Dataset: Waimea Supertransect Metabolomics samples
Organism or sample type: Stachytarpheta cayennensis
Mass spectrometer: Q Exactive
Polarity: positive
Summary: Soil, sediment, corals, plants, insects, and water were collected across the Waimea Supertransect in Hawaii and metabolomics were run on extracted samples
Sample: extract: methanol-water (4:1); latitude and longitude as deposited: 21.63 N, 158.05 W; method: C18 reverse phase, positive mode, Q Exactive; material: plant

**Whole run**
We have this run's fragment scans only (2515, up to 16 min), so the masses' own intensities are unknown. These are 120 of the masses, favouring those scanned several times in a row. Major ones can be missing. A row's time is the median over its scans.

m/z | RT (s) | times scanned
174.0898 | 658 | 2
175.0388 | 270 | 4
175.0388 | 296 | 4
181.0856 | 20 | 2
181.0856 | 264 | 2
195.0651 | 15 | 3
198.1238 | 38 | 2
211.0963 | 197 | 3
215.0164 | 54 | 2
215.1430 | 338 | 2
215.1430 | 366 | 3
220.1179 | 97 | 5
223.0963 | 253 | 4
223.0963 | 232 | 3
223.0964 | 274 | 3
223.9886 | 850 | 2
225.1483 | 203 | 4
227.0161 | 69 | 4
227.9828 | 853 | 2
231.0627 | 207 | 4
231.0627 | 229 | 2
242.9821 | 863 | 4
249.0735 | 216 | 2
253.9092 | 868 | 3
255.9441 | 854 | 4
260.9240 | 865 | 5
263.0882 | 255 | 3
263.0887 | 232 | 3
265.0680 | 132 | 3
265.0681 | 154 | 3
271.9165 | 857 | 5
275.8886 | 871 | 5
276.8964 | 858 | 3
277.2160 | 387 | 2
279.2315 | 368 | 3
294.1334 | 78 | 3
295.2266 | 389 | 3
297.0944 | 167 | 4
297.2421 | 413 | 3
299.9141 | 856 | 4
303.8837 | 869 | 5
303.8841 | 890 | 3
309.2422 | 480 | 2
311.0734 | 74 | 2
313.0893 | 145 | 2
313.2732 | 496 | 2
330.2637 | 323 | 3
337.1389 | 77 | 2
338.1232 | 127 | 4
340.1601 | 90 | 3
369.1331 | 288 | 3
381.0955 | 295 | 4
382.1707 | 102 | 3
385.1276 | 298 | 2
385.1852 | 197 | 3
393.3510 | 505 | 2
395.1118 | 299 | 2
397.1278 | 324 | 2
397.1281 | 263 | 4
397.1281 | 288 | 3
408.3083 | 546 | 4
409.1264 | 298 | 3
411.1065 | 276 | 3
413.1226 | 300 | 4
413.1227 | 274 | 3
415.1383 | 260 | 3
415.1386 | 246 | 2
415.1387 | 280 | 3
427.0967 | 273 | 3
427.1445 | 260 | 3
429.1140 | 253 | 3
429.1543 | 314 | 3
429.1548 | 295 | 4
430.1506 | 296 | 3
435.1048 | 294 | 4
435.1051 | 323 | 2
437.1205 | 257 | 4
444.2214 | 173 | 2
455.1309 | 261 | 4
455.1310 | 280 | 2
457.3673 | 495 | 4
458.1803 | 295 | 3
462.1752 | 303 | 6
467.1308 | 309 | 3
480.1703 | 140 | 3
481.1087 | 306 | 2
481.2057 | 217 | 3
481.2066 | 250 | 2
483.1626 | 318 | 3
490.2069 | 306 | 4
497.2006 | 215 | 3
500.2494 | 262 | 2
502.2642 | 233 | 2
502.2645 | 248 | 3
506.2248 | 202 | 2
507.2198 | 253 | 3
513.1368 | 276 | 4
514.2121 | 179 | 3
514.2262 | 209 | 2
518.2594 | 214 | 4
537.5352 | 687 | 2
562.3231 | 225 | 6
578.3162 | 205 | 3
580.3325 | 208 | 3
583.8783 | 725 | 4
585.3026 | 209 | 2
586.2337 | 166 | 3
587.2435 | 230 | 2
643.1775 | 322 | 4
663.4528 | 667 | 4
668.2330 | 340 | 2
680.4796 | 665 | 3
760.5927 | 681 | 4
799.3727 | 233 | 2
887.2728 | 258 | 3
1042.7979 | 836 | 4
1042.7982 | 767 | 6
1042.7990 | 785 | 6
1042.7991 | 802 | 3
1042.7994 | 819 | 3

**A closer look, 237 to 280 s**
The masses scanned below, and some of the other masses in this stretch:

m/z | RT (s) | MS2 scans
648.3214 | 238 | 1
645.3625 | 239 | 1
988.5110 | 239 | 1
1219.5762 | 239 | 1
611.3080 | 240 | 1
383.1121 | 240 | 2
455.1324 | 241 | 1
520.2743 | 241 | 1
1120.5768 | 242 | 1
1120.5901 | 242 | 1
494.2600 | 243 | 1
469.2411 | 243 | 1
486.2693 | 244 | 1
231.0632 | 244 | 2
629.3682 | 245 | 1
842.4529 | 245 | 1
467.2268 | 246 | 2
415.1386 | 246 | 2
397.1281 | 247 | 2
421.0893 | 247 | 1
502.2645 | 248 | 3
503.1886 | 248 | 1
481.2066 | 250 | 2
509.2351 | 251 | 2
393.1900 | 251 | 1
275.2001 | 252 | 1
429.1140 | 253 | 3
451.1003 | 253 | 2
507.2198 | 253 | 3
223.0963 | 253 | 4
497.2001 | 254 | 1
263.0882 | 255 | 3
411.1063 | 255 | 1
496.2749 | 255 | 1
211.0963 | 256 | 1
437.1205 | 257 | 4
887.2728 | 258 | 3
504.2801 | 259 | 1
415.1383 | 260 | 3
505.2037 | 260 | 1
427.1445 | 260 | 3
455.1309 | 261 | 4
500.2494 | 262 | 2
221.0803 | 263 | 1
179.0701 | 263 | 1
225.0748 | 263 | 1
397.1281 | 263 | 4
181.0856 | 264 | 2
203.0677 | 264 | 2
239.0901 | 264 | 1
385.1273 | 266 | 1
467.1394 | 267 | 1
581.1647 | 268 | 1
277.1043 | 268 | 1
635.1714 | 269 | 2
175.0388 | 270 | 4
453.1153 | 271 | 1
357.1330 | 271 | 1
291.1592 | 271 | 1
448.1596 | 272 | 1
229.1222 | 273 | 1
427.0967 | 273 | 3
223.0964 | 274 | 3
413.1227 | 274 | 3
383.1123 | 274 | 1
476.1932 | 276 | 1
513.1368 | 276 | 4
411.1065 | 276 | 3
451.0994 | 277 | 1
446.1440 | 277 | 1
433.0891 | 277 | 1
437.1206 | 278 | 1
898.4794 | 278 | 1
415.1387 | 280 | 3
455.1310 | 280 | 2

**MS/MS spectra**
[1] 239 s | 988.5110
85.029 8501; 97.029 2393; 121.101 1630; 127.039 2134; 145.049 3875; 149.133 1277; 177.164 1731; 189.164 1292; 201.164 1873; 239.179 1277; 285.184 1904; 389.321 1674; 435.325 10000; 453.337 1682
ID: Ion C48H78NO20+, likely [M+NH4]+ of C48H74O20; structure open.
Peaks: 453.337: C30H45O3+; 435.325: C30H43O2+; 389.321: C29H41+; 201.164: C15H21+; 189.164: C14H21+; 177.164: C13H21+; 149.133: C11H17+; 145.049: C6H9O4+; 127.039: C6H7O3+; 121.101: C9H13+; 97.029: C5H5O2+; 85.029: C4H5O2+

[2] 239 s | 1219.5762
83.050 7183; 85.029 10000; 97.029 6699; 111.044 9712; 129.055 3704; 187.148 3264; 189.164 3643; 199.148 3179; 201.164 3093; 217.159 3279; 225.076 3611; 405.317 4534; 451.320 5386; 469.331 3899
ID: Ion formula C58H91O27+; adduct and structure open.
Peaks: 469.331: C30H45O4+; 451.320: C30H43O3+; 405.317: C29H41O+; 225.076: C11H13O5+; 217.159: C15H21O+; 201.164: C15H21+; 199.148: C15H19+; 189.164: C14H21+; 187.148: C14H19+; 129.055: C6H9O3+; 111.044: C6H7O2+; 97.029: C5H5O2+; 85.029: C4H5O2+; 83.050: C5H7O+

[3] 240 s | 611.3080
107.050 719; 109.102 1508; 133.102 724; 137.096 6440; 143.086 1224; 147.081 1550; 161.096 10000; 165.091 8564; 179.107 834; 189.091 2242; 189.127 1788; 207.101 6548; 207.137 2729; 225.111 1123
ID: Fragments with one fitting formula: 143.086 C11H11+, 137.096 C9H13O+, 133.102 C10H13+, 109.102 C8H13+, 107.050 C7H7O+. No formula scored well. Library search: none.

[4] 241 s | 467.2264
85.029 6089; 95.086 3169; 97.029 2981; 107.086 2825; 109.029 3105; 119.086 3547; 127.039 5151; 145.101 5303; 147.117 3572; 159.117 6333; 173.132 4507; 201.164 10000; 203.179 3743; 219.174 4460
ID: Ion formula C24H35O9+; adduct and structure open.
Peaks: 219.174: C15H23O+; 203.179: C15H23+; 201.164: C15H21+; 173.132: C13H17+; 159.117: C12H15+; 147.117: C11H15+; 145.101: C11H13+; 127.039: C6H7O3+; 119.086: C9H11+; 109.029: C6H5O2+; 107.086: C8H11+; 97.029: C5H5O2+; 95.086: C7H11+; 85.029: C4H5O2+

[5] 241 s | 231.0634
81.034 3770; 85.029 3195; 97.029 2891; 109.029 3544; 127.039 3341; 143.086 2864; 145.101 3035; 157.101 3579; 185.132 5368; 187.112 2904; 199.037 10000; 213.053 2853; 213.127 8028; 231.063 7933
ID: Ion C11H12NaO4+, likely [M+Na]+ of C11H12O4; structure open.
Peaks: 231.063: C11H12NaO4+ precursor; 213.053: C11H10NaO3+; 199.037: C10H8NaO3+; 127.039: C6H7O3+; 109.029: C6H5O2+; 97.029: C5H5O2+; 85.029: C4H5O2+; 81.034: C5H5O+

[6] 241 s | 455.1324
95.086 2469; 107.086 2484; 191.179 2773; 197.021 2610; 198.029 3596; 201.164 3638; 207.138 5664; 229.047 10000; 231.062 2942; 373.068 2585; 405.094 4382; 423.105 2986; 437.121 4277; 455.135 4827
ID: Ion formula probably C22H24NaO9+. Another ion of the same compound would help confirm this.
Peaks: 455.135: C22H24NaO9+ precursor; 437.121: C22H22NaO8+; 423.105: C21H20NaO8+; 231.062: C11H12NaO4+; 229.047: C11H10NaO4+; 207.138: C13H19O2+; 201.164: C15H21+; 198.029: C10H7NaO3+•; 197.021: C10H6NaO3+; 107.086: C8H11+; 95.086: C7H11+

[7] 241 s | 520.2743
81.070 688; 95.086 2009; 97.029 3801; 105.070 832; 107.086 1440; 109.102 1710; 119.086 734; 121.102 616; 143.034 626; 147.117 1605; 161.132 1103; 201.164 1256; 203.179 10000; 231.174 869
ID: Ion C24H42NO11+, likely [M+NH4]+ of C24H38O11; structure open.
Peaks: 231.174: C16H23O+; 203.179: C15H23+; 201.164: C15H21+; 161.132: C12H17+; 147.117: C11H15+; 143.034: C6H7O4+; 121.102: C9H13+; 119.086: C9H11+; 109.102: C8H13+; 107.086: C8H11+; 105.070: C8H9+; 97.029: C5H5O2+; 95.086: C7H11+; 81.070: C6H9+

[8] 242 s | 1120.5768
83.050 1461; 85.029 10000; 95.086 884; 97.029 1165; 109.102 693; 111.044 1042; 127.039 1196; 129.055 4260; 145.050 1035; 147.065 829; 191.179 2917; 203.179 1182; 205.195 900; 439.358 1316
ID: Fragments with one fitting formula: 129.055 C6H9O3+, 127.039 C6H7O3+, 111.044 C6H7O2+, 109.102 C8H13+, 97.029 C5H5O2+, 95.086 C7H11+, 85.029 C4H5O2+, 83.050 C5H7O+. No formula scored well. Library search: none.

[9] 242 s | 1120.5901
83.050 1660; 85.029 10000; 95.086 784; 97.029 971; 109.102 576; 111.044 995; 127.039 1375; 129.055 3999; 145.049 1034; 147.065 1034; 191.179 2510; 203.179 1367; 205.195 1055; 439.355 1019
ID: Ion C54H90NO23+, likely [M+NH4]+ of C54H86O23; structure open. Class: Prenol lipids.
Peaks: 205.195: C15H25+; 203.179: C15H23+; 191.179: C14H23+; 147.065: C6H11O4+; 145.049: C6H9O4+; 129.055: C6H9O3+; 127.039: C6H7O3+; 111.044: C6H7O2+; 109.102: C8H13+; 97.029: C5H5O2+; 95.086: C7H11+; 85.029: C4H5O2+; 83.050: C5H7O+
Ranked candidates for C54H86O23 [M+NH4]+: 0.21 Cyaonoside A, CC1OC(OC2C(O)C(C(=O)O)OC(OC3CCC4(C)C(CCC5(C)C4CC=C4C6CC(C)(C)CCC6(C(=O)OC6OC(CO)C(O)C(O)C6O)CCC45C)C3(C)C)C2OC2OC(CO)C(O)C(O)C2O)C(O)C(O)C1O; 0.19 CC1OC(OC2C(OC3C(OC4CCC5(C)C(CCC6(C)C5CC=C5C7CC(C)(C)CCC7(C(=O)OC7OC(CO)C(O)C(O)C7O)CCC56C)C4(C)C)OC(C(=O)O)C(O)C3O)OC(CO)C(O)C2O)C(O)C(O)C1O; 0.09 CC1OC(OC2C(O)C(CO)OC(OC3C(OC4CCC5(C)C(CCC6(C)C5CC=C5C7CC(C)(C)CCC7(C(=O)OC7OC(CO)C(O)C(O)C7O)CCC56C)C4(C)C)OC(C(=O)O)C(O)C3O)C2O)C(O)C(O)C1O; 0.06 CC1OC(OC2C(CO)OC(OC(=O)C34CCC(C)(C)CC3C3=CCC5C6(C)CCC(OC7OC(C(=O)O)C(O)C(O)C7OC7OC(CO)C(O)C(O)C7O)C(C)(C)C6CCC5(C)C3(C)CC4)C(O)C2O)C(O)C(O)C1O; 0.45 not listed

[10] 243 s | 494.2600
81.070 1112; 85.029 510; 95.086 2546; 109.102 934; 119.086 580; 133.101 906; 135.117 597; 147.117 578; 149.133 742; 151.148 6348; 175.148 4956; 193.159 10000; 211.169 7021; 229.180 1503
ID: Ion C22H40NO11+, likely [M+NH4]+ of C22H36O11; structure open.
Peaks: 229.180: C13H25O3+; 211.169: C13H23O2+; 193.159: C13H21O+; 175.148: C13H19+; 151.148: C11H19+; 149.133: C11H17+; 147.117: C11H15+; 135.117: C10H15+; 133.101: C10H13+; 119.086: C9H11+; 109.102: C8H13+; 95.086: C7H11+; 85.029: C4H5O2+; 81.070: C6H9+

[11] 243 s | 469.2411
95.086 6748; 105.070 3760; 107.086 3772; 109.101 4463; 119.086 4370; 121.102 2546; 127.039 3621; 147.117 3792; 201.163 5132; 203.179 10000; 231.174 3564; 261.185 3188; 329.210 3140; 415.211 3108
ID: Ion formula C24H37O9+; adduct and structure open.
Peaks: 261.185: C17H25O2+; 231.174: C16H23O+; 203.179: C15H23+; 201.163: C15H21+; 147.117: C11H15+; 127.039: C6H7O3+; 121.102: C9H13+; 119.086: C9H11+; 109.101: C8H13+; 107.086: C8H11+; 105.070: C8H9+; 95.086: C7H11+

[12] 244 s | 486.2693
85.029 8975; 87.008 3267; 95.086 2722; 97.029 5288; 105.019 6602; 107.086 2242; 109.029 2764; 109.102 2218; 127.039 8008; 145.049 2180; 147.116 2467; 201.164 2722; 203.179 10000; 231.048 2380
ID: Ion C24H40NO9+, likely [M+NH4]+ of C24H36O9; structure open.
Peaks: 203.179: C15H23+; 201.164: C15H21+; 147.116: C11H15+; 145.049: C6H9O4+; 127.039: C6H7O3+; 109.102: C8H13+; 109.029: C6H5O2+; 107.086: C8H11+; 105.019: C3H5O4+; 97.029: C5H5O2+; 95.086: C7H11+; 87.008: C3H3O3+; 85.029: C4H5O2+

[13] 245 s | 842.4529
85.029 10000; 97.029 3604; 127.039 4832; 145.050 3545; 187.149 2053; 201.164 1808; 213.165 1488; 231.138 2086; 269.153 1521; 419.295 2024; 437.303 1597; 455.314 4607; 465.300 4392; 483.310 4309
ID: Ion C42H68NO16+, likely [M+NH4]+ of C42H64O16; structure open.
Peaks: 483.310: C30H43O5+; 465.300: C30H41O4+; 419.295: C29H39O2+; 269.153: C18H21O2+; 231.138: C15H19O2+; 213.165: C16H21+; 201.164: C15H21+; 187.149: C14H19+; 145.050: C6H9O4+; 127.039: C6H7O3+; 97.029: C5H5O2+; 85.029: C4H5O2+

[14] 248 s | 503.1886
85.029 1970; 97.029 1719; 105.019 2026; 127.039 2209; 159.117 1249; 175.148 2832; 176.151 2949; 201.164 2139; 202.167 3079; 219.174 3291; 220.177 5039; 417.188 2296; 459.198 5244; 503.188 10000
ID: Ion formula C24H32NaO10+; adduct and structure open. Another ion of the same compound would help confirm this.
Peaks: 503.188: C24H32NaO10+ precursor; 459.198: C23H32NaO8+; 417.188: C21H30NaO7+; 219.174: C15H23O+; 201.164: C15H21+; 175.148: C13H19+; 159.117: C12H15+; 127.039: C6H7O3+; 105.019: C3H5O4+; 97.029: C5H5O2+; 85.029: C4H5O2+

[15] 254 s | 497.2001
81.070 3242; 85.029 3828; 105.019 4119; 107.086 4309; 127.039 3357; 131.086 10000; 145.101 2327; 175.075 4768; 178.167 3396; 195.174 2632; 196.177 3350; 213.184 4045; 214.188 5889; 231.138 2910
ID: Ion formula probably C24H33O11+. A better scan would help confirm this.
Peaks: 231.138: C15H19O2+; 213.184: C13H25O2+; 195.174: C13H23O+; 175.075: C11H11O2+; 145.101: C11H13+; 131.086: C10H11+; 127.039: C6H7O3+; 107.086: C8H11+; 105.019: C3H5O4+; 85.029: C4H5O2+; 81.070: C6H9+

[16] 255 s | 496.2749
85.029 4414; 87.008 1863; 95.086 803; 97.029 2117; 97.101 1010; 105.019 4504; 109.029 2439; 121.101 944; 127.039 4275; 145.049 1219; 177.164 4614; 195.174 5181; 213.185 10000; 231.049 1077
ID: Ion C22H42NO11+, likely [M+NH4]+ of C22H38O11; structure open.
Peaks: 213.185: C13H25O2+; 195.174: C13H23O+; 177.164: C13H21+; 145.049: C6H9O4+; 127.039: C6H7O3+; 121.101: C9H13+; 109.029: C6H5O2+; 105.019: C3H5O4+; 97.101: C7H13+; 97.029: C5H5O2+; 95.086: C7H11+; 87.008: C3H3O3+; 85.029: C4H5O2+

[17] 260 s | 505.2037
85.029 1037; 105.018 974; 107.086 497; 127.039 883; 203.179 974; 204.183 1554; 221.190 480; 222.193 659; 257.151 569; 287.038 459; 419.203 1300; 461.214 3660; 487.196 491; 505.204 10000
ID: Ion C24H34NaO10+, likely [M+Na]+ of C24H34O10; structure open.
Peaks: 505.204: C24H34NaO10+ precursor; 487.196: C24H32NaO9+; 461.214: C23H34NaO8+; 287.038: C9H12NaO9+; 257.151: C15H22NaO2+; 221.190: C15H25O+; 203.179: C15H23+; 127.039: C6H7O3+; 107.086: C8H11+; 105.018: C3H5O4+; 85.029: C4H5O2+

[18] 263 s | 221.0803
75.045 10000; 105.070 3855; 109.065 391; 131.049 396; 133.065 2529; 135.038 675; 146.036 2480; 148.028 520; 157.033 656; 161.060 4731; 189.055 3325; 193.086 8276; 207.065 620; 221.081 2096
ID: Ion formula C12H13O4+; adduct and structure open.
Peaks: 221.081: C12H13O4+ precursor; 207.065: C11H11O4+; 193.086: C11H13O3+; 189.055: C11H9O3+; 161.060: C10H9O2+; 146.036: C9H6O2+•; 133.065: C9H9O+; 105.070: C8H9+; 75.045: C3H7O2+

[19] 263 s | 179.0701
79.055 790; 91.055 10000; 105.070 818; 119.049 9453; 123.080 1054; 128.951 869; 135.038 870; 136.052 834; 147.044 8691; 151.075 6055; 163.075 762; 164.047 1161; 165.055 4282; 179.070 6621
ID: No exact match. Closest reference: IsoFerulic acid, COc1ccc(C=CC(=O)O)cc1O ([M+H-H2O]+ 177.0546), shifted by +2.0157 (+H2). That gives C10H11O3+. Probably two more hydrogens (a reduced form); the site is not known. The link is tentative.
Peaks: 179.070: C10H11O3+ precursor; 165.055: C9H9O3+; 164.047: C9H8O3+•; 151.075: C9H11O2+; 147.044: C9H7O2+; 123.080: C8H11O+; 119.049: C8H7O+; 105.070: C8H9+; 91.055: C7H7+; 79.055: C6H7+

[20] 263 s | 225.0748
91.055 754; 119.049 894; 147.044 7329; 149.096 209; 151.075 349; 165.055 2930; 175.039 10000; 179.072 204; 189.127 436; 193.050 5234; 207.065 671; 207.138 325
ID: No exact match. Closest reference: Asperochrin F, CC1OC(=O)c2c(ccc(O)c2O)C1O ([M+H]+ 211.0601), shifted by +14.0157 (+CH2). So [M+H]+ of C11H12O5. Most simply one more CH2 (methylated form or homolog), position undetermined. The scaffold is a hypothesis.
Peaks: 207.065: C11H11O4+; 193.050: C10H9O4+; 175.039: C10H7O3+; 165.055: C9H9O3+; 151.075: C9H11O2+; 147.044: C9H7O2+; 119.049: C8H7O+; 91.055: C7H7+

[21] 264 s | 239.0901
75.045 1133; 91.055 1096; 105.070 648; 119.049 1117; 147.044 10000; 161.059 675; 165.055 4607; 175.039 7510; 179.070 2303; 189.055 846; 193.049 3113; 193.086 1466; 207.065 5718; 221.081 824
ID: Ion C12H15O5+, likely [M+H]+ of C12H14O5; structure open.
Peaks: 221.081: C12H13O4+; 207.065: C11H11O4+; 193.086: C11H13O3+; 193.049: C10H9O4+; 189.055: C11H9O3+; 179.070: C10H11O3+; 175.039: C10H7O3+; 165.055: C9H9O3+; 161.059: C10H9O2+; 147.044: C9H7O2+; 119.049: C8H7O+; 105.070: C8H9+; 91.055: C7H7+; 75.045: C3H7O2+
Ranked candidates for C12H14O5 [M+H]+: 0.06 COC(=O)C1=C(C(=O)OC)C2(C)OC1C=C2C; 0.04 COC(=O)C1=COC(OC)C2C(C)=CC(=O)C12 (in silico); 0.04 CCC12C=CC(O1)C(C(=O)OC)=C2C(=O)OC; 0.86 not listed

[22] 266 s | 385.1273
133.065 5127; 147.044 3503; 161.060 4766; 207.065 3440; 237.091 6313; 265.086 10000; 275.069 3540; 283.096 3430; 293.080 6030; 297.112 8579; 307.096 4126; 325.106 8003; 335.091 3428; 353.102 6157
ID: Ion formula C21H21O7+; adduct and structure open.
Peaks: 353.102: C20H17O6+; 335.091: C20H15O5+; 307.096: C19H15O4+; 297.112: C18H17O4+; 283.096: C17H15O4+; 265.086: C17H13O3+; 237.091: C16H13O2+; 207.065: C11H11O4+; 161.060: C10H9O2+; 147.044: C9H7O2+; 133.065: C9H9O+

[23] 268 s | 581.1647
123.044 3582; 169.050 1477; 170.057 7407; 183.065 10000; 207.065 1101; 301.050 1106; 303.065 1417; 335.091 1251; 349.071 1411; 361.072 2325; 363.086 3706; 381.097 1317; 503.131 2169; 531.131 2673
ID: Ion C30H29O12+, likely [M+H]+ of C30H28O12; structure open.
Peaks: 531.131: C29H23O10+; 381.097: C21H17O7+; 363.086: C21H15O6+; 361.072: C21H13O6+; 349.071: C20H13O6+; 335.091: C20H15O5+; 207.065: C11H11O4+; 183.065: C9H11O4+; 170.057: C8H10O4+•; 169.050: C8H9O4+; 123.044: C7H7O2+

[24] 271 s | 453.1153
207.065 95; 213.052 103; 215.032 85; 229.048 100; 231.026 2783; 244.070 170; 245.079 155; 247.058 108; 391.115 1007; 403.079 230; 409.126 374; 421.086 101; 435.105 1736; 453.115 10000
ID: Ion C22H22NaO9+, likely [M+Na]+ of C22H22O9; structure open.
Peaks: 453.115: C22H22NaO9+ precursor; 435.105: C22H20NaO8+; 409.126: C21H22NaO7+; 391.115: C21H20NaO6+; 245.079: C12H14NaO4+; 231.026: C10H8NaO5+

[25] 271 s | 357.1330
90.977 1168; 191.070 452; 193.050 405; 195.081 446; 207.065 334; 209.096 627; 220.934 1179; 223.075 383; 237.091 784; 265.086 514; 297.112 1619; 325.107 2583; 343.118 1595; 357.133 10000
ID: Ion formula C20H21O6+; adduct and structure open.
Peaks: 357.133: C20H21O6+ precursor; 343.118: C19H19O6+; 325.107: C19H17O5+; 297.112: C18H17O4+; 265.086: C17H13O3+; 237.091: C16H13O2+; 223.075: C15H11O2+; 209.096: C15H13O+; 207.065: C11H11O4+; 195.081: C14H11O+; 193.050: C10H9O4+; 191.070: C11H11O3+

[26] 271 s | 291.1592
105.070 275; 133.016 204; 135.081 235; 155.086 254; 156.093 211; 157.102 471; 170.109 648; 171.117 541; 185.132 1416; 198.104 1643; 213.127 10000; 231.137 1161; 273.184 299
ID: Ion formula C17H23O4+; adduct and structure open.
Peaks: 231.137: C15H19O2+; 213.127: C15H17O+; 198.104: C14H14O+•; 185.132: C14H17+; 171.117: C13H15+; 157.102: C12H13+

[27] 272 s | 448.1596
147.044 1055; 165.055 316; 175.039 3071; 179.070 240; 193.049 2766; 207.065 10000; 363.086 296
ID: Appears at about the same time as scan 24, and together they fit one molecule, C22H22O9, as [M+Na]+ there and [M+NH4]+ here. So this ion is probably C22H26NO9+.
Peaks: 207.065: C11H11O4+; 193.049: C10H9O4+; 175.039: C10H7O3+; 147.044: C9H7O2+

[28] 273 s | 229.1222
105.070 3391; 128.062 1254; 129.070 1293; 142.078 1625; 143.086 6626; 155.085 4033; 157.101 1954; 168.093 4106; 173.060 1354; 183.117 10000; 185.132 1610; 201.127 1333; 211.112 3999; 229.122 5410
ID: Ion formula C15H17O2+; adduct and structure open.
Peaks: 229.122: C15H17O2+ precursor; 211.112: C15H15O+; 201.127: C14H17O+; 185.132: C14H17+; 183.117: C14H15+; 173.060: C11H9O2+; 168.093: C13H12+•; 157.101: C12H13+; 155.085: C12H11+; 143.086: C11H11+; 142.078: C11H10+•; 129.070: C10H9+; 128.062: C10H8+•; 105.070: C8H9+

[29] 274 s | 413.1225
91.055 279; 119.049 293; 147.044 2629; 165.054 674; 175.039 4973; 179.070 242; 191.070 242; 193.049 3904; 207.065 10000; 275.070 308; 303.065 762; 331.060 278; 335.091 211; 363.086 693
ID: Ion formula probably C22H21O8+.
Peaks: 363.086: C21H15O6+; 303.065: C19H11O4+; 207.065: C11H11O4+; 193.049: C10H9O4+; 175.039: C10H7O3+; 165.054: C9H9O3+; 147.044: C9H7O2+

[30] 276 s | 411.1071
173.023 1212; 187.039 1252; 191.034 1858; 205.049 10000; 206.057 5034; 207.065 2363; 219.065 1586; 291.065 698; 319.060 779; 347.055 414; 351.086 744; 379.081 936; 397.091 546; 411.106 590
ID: Ion formula probably C22H19O8+.
Peaks: 411.106: C22H19O8+ precursor; 397.091: C21H17O8+; 379.081: C21H15O7+; 351.086: C20H15O6+; 347.055: C20H11O6+; 319.060: C19H11O5+; 291.065: C18H11O4+; 219.065: C12H11O4+; 207.065: C11H11O4+; 206.057: C11H10O4+•; 205.049: C11H9O4+; 191.034: C10H7O4+; 187.039: C11H7O3+

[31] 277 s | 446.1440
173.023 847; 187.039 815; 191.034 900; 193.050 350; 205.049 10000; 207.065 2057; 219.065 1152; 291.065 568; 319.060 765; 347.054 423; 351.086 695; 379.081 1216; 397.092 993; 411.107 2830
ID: Ion formula C22H24NO9+; adduct and structure open.
Peaks: 411.107: C22H19O8+; 397.092: C21H17O8+; 379.081: C21H15O7+; 351.086: C20H15O6+; 319.060: C19H11O5+; 219.065: C12H11O4+; 207.065: C11H11O4+; 205.049: C11H9O4+; 191.034: C10H7O4+; 187.039: C11H7O3+

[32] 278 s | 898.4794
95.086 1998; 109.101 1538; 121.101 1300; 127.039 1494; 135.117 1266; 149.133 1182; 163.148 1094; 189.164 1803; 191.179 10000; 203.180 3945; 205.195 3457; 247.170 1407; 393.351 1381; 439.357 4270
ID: Ion C45H72NO17+, likely [M+NH4]+ of C45H68O17; structure open.
Peaks: 439.357: C30H47O2+; 393.351: C29H45+; 247.170: C16H23O2+; 205.195: C15H25+; 203.180: C15H23+; 191.179: C14H23+; 189.164: C14H21+; 163.148: C12H19+; 149.133: C11H17+; 135.117: C10H15+; 127.039: C6H7O3+; 121.101: C9H13+; 109.101: C8H13+; 95.086: C7H11+

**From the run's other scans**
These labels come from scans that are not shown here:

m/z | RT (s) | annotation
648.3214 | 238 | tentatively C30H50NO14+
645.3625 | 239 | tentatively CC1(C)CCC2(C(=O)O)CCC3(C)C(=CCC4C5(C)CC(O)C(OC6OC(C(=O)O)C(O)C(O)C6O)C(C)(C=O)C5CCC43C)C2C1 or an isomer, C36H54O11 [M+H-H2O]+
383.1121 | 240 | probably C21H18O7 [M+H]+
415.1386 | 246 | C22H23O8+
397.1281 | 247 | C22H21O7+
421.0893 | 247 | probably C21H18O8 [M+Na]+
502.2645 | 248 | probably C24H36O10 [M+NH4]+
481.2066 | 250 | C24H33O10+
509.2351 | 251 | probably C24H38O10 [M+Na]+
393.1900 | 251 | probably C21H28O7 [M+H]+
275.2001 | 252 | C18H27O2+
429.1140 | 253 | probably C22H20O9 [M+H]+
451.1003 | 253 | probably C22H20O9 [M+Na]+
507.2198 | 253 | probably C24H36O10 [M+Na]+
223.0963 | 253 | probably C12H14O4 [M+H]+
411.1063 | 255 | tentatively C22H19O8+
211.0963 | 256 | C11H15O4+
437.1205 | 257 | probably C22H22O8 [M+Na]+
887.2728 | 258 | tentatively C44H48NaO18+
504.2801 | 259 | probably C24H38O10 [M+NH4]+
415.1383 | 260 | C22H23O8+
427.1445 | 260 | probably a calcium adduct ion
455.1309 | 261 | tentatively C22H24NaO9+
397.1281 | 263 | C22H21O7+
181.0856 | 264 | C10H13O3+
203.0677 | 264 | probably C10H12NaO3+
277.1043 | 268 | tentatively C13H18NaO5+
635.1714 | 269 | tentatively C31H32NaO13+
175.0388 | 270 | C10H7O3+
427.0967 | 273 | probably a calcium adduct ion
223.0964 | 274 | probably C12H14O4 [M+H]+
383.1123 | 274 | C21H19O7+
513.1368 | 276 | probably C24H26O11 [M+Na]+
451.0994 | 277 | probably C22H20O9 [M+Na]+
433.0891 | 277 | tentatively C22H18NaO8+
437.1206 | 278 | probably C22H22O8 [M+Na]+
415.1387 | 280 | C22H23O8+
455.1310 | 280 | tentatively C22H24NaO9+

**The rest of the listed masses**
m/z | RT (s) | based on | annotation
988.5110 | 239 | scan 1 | probably C48H74O20 [M+NH4]+
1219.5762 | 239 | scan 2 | C58H91O27+
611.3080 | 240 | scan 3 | unassigned
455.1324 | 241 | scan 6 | tentatively C22H24NaO9+
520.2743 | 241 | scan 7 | probably C24H38O11 [M+NH4]+
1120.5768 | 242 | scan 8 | unassigned
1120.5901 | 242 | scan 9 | probably C54H86O23 [M+NH4]+
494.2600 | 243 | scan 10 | probably C22H36O11 [M+NH4]+
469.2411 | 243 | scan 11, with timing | probably [M+H]+ of the molecule that gives 486.2693 (C24H36O9)
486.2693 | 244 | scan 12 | probably C24H36O9 [M+NH4]+
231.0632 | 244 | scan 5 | probably C11H12O4 [M+Na]+
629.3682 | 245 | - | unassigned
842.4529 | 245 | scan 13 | probably C42H64O16 [M+NH4]+
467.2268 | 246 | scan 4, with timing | probably [M+H-H2O]+ of the molecule that gives 502.2645 (C24H36O10)
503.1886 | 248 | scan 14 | probably C24H32NaO10+
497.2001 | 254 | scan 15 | tentatively C24H33O11+
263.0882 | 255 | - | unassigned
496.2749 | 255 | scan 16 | probably C22H38O11 [M+NH4]+
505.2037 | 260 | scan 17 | probably C24H34O10 [M+Na]+
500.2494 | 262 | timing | probably [M+NH4]+ of the molecule that gives 505.2037 (C24H34O10)
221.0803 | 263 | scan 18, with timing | probably [M+H-H2O]+ of the molecule that gives 239.0901 (C12H14O5)
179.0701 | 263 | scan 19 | C10H11O3+
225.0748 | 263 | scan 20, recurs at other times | probably C11H12O5 [M+H]+ (perhaps background, or a peak's tail)
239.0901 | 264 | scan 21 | probably C12H14O5 [M+H]+
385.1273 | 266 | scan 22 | C21H21O7+
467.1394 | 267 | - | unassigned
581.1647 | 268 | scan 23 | probably C30H28O12 [M+H]+
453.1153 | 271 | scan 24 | probably C22H22O9 [M+Na]+
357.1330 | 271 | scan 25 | C20H21O6+
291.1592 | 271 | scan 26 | C17H23O4+
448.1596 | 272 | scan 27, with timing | probably [M+NH4]+ of the molecule that gives 453.1153 (C22H22O9)
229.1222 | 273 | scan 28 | C15H17O2+
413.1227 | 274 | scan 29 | tentatively C22H21O8+
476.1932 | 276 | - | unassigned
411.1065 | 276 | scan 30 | tentatively C22H19O8+
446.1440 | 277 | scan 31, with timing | probably [M+NH4]+ of the molecule that gives 451.0994 (C22H20O9)
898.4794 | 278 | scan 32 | probably C45H68O17 [M+NH4]+

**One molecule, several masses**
- At 244 s, 2 masses probably come from one molecule, C24H36O9: 486.2693 [M+NH4]+ and 469.2411 [M+H]+.
- At 248 s, 2 masses probably come from one molecule, C24H36O10: 502.2645 [M+NH4]+ and 467.2268 [M+H-H2O]+.
- At 260 s, 2 masses probably come from one molecule, C24H34O10: 505.2037 [M+Na]+ and 500.2494 [M+NH4]+.
- At 264 s, 2 masses probably come from one molecule, C12H14O5: 239.0901 [M+H]+ and 221.0803 [M+H-H2O]+.
- At 271 s, 2 masses probably come from one molecule, C22H22O9: 453.1153 [M+Na]+ and 448.1596 [M+NH4]+.
- At 277 s, 2 masses probably come from one molecule, C22H20O9: 451.0994 [M+Na]+ and 446.1440 [M+NH4]+.